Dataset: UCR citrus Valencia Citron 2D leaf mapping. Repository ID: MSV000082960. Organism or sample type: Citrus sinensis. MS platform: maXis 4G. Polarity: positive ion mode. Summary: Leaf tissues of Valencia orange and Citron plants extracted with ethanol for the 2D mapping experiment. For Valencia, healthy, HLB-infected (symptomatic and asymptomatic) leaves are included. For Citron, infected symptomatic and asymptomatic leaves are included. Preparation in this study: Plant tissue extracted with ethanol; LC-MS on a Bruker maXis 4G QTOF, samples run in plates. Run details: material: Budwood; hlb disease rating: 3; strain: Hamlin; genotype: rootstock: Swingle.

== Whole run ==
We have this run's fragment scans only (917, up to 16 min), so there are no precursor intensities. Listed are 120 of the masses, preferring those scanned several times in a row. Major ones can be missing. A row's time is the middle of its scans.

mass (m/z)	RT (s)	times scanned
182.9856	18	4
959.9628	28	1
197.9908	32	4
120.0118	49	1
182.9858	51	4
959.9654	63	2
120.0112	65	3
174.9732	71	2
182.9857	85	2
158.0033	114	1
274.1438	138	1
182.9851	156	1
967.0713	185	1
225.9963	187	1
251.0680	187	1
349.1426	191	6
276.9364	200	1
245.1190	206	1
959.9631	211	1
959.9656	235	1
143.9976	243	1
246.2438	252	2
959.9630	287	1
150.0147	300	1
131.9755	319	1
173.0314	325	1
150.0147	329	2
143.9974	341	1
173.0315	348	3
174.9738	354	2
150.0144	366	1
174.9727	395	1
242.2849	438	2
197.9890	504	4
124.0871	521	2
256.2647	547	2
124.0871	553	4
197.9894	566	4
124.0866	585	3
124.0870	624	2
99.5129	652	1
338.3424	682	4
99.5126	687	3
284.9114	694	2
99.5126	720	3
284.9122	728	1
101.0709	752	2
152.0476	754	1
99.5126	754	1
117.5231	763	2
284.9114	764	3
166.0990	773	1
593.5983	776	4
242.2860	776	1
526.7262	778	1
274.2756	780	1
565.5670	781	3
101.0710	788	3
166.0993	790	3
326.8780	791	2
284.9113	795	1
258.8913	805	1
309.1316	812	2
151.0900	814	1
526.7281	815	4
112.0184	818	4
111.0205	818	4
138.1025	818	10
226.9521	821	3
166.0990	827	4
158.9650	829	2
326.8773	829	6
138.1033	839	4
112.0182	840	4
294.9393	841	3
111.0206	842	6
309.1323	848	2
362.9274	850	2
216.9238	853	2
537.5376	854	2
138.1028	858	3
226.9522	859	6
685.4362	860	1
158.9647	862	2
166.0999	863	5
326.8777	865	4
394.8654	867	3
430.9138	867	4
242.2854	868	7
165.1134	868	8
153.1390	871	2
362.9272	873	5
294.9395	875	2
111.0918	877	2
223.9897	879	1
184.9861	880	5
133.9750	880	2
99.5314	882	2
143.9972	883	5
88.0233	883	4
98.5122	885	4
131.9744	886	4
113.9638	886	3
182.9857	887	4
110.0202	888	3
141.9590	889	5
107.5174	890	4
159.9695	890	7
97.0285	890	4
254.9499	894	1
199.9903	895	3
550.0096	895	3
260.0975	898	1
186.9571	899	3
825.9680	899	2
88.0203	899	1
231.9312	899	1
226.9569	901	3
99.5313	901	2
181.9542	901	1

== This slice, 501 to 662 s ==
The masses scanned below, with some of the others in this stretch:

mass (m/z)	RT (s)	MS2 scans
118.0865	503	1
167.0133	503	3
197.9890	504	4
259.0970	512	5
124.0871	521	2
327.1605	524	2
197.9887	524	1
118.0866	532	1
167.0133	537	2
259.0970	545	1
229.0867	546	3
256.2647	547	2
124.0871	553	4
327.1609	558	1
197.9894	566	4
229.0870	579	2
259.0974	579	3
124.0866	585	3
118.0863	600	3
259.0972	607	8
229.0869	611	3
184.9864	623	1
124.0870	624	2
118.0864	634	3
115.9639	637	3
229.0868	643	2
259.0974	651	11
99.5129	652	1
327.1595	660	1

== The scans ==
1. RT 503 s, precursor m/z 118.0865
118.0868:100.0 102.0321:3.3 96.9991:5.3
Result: Ion formula probably C5H12NO2+. This scan alone may not settle the call.

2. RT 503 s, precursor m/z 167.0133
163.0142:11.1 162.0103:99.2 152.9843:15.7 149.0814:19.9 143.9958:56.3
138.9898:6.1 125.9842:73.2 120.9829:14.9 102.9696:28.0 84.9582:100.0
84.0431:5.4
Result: Likely inorganic or metal-containing ion. (p = 0.80)

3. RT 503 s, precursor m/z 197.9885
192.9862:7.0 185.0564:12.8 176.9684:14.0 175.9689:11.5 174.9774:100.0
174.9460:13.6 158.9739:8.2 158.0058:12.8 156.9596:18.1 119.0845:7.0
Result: Likely inorganic or metal-containing ion. (p = 0.80)

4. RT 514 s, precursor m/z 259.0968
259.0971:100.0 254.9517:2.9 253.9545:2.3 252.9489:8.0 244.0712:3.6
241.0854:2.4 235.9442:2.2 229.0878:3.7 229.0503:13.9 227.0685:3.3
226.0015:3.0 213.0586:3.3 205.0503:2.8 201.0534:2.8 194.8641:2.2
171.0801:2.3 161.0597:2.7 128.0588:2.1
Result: Composition C15H15O4+; not identified further.

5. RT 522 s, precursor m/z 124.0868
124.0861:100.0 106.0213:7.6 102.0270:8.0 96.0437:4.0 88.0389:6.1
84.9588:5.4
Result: Ion formula probably C6H10N3+. This scan alone may not settle the call.

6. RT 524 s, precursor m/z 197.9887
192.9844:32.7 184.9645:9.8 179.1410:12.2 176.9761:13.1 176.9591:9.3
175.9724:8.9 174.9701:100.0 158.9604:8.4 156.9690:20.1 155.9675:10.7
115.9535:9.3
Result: Likely inorganic or metal-containing ion. (p = 0.80)

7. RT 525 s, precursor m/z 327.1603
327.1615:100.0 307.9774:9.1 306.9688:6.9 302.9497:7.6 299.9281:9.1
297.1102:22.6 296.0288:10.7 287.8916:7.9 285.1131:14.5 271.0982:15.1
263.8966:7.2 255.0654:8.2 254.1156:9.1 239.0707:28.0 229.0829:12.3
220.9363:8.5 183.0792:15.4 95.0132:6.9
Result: Ion formula probably C20H23O4+.

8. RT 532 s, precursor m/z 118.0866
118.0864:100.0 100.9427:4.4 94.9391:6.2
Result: Composition C5H12NO2+; not identified further. This scan alone may not settle the call.

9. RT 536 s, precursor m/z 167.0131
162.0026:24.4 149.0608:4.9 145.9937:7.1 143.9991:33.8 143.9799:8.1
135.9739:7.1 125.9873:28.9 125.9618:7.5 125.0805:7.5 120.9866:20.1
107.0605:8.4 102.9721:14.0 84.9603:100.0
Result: Likely inorganic or metal-containing ion. (p = 0.80)

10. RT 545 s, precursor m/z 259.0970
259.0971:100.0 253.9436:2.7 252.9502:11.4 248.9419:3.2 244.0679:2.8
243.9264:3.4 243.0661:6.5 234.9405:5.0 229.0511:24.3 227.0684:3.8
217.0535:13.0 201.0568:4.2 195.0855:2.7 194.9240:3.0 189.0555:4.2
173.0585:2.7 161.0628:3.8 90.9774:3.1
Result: Ion C15H15O4+, likely [M+H]+ of C15H14O4; structure open.

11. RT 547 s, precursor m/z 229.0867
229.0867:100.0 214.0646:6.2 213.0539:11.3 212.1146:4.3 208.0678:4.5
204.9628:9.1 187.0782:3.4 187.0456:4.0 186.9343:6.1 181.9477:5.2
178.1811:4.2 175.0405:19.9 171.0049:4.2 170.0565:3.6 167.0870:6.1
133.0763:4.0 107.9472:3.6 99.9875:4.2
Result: Ion formula probably C14H13O3+.

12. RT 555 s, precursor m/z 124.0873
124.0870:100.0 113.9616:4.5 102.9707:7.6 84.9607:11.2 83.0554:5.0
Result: Ion formula probably C6H10N3+. This scan alone may not settle the call.

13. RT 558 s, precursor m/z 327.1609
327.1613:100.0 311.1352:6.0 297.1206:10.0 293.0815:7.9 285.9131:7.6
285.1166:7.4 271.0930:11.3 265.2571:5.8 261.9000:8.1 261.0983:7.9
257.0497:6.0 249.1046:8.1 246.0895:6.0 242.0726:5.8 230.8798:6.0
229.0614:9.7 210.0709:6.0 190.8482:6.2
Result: Composition C20H23O4+; not identified further. This scan alone may not settle the call.

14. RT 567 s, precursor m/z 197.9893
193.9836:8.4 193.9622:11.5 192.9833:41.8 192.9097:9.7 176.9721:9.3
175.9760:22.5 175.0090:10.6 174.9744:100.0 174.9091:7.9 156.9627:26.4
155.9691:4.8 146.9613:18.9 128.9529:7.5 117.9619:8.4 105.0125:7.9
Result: Likely inorganic or metal-containing ion. (p = 0.80)

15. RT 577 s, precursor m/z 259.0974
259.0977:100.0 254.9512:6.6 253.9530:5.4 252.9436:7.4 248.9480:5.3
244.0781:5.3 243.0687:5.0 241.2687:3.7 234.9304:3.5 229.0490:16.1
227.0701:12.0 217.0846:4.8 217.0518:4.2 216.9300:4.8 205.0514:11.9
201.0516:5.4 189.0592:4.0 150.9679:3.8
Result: Composition C15H15O4+; not identified further.

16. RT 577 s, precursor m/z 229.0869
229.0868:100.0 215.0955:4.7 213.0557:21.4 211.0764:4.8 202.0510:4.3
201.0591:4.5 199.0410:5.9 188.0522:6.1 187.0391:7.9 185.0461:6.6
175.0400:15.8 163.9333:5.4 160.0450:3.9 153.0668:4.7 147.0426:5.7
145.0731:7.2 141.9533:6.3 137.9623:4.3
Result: Ion formula probably C14H13O3+.

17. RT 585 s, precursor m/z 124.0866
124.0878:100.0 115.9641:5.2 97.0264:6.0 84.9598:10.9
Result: Composition C6H10N3+; not identified further. This scan alone may not settle the call.

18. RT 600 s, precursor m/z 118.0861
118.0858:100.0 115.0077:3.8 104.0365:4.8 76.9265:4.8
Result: Ion formula probably C5H12NO2+.

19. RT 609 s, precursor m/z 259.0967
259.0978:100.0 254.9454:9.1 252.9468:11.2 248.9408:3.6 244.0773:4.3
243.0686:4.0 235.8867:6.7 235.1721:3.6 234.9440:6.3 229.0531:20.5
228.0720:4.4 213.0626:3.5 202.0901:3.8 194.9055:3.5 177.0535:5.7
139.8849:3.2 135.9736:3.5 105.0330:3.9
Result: Composition C15H15O4+; not identified further. This scan alone may not settle the call.

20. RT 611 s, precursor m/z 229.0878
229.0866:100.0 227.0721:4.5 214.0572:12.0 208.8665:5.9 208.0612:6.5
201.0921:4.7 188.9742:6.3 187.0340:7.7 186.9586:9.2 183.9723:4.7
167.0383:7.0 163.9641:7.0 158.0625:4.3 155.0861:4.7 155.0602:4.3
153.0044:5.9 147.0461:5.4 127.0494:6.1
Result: Composition C14H13O3+; not identified further. This scan alone may not settle the call.

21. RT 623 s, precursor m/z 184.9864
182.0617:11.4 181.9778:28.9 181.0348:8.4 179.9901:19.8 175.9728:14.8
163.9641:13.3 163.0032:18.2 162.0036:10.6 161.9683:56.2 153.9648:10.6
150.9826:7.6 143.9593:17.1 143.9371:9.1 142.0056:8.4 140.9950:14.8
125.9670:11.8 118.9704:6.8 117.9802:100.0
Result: Likely inorganic or metal-containing ion. This scan alone may not settle the call. (p = 0.73)

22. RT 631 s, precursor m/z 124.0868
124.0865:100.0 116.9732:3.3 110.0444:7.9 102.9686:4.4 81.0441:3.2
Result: Ion formula probably C6H10N3+. This scan alone may not settle the call.

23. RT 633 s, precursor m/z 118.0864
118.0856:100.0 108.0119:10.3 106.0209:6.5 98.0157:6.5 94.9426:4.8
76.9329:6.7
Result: Ion formula probably C5H12NO2+.

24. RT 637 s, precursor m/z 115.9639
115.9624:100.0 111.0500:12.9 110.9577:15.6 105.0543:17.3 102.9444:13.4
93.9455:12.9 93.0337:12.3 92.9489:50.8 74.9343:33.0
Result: Likely inorganic or metal-containing ion. (p = 0.80)

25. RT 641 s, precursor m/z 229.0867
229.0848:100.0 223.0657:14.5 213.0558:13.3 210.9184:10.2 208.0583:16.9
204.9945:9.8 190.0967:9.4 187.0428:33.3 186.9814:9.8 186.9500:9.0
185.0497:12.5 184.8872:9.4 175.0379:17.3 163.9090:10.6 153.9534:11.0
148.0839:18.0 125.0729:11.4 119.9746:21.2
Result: Composition C14H13O3+; not identified further. This scan alone may not settle the call. Much of the strong signal is not assigned to this ion.

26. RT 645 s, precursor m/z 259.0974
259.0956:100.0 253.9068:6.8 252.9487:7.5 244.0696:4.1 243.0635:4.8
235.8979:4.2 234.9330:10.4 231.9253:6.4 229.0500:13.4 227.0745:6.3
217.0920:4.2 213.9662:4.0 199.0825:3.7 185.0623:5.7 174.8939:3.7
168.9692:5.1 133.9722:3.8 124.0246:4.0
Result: Composition C15H15O4+; not identified further. This scan alone may not settle the call.

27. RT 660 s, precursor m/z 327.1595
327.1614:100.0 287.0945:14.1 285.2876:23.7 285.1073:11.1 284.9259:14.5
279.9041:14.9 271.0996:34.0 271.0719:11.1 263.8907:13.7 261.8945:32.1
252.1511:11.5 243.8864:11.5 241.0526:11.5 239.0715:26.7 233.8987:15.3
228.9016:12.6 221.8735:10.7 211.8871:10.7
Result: Ion formula probably C20H23O4+. This scan alone may not settle the call. Much of the strong signal is not assigned to this ion.

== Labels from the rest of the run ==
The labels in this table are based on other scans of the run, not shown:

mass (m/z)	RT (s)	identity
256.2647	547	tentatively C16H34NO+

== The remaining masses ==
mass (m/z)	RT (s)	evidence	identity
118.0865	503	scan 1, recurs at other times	tentatively C5H12NO2+ (perhaps background, or a peak's tail)
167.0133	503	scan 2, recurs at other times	probably an inorganic or metal-containing ion (perhaps background, or a peak's tail)
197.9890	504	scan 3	probably an inorganic or metal-containing ion
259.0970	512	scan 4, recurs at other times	probably C15H15O4+ (perhaps background, or a peak's tail)
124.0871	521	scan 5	tentatively C6H10N3+
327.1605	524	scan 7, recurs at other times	tentatively C20H23O4+ (perhaps background, or a peak's tail)
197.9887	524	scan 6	probably an inorganic or metal-containing ion
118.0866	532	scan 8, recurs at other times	probably C5H12NO2+ (perhaps background, or a peak's tail)
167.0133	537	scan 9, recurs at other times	probably an inorganic or metal-containing ion (perhaps background, or a peak's tail)
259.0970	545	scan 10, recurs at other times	probably C15H14O4 [M+H]+ (perhaps background, or a peak's tail)
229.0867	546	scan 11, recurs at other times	tentatively C14H13O3+ (perhaps background, or a peak's tail)
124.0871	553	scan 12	tentatively C6H10N3+
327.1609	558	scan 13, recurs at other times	probably C20H23O4+ (perhaps background, or a peak's tail)
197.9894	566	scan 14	probably an inorganic or metal-containing ion
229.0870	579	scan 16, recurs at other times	tentatively C14H13O3+ (perhaps background, or a peak's tail)
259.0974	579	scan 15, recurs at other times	probably C15H15O4+ (perhaps background, or a peak's tail)
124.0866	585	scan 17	probably C6H10N3+
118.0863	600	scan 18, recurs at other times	tentatively C5H12NO2+ (perhaps background, or a peak's tail)
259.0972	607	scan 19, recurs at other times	probably C15H15O4+ (perhaps background, or a peak's tail)
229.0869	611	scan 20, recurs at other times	probably C14H13O3+ (perhaps background, or a peak's tail)
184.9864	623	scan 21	probably an inorganic or metal-containing ion
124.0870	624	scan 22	tentatively C6H10N3+
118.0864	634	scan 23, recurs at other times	tentatively C5H12NO2+ (perhaps background, or a peak's tail)
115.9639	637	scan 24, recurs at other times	probably an inorganic or metal-containing ion (perhaps background, or a peak's tail)
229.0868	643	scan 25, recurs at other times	probably C14H13O3+ (the spectrum may be mixed) (perhaps background, or a peak's tail)
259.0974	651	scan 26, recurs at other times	probably C15H15O4+ (perhaps background, or a peak's tail)
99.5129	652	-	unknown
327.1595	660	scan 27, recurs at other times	tentatively C20H23O4+ (the spectrum may be mixed) (perhaps background, or a peak's tail)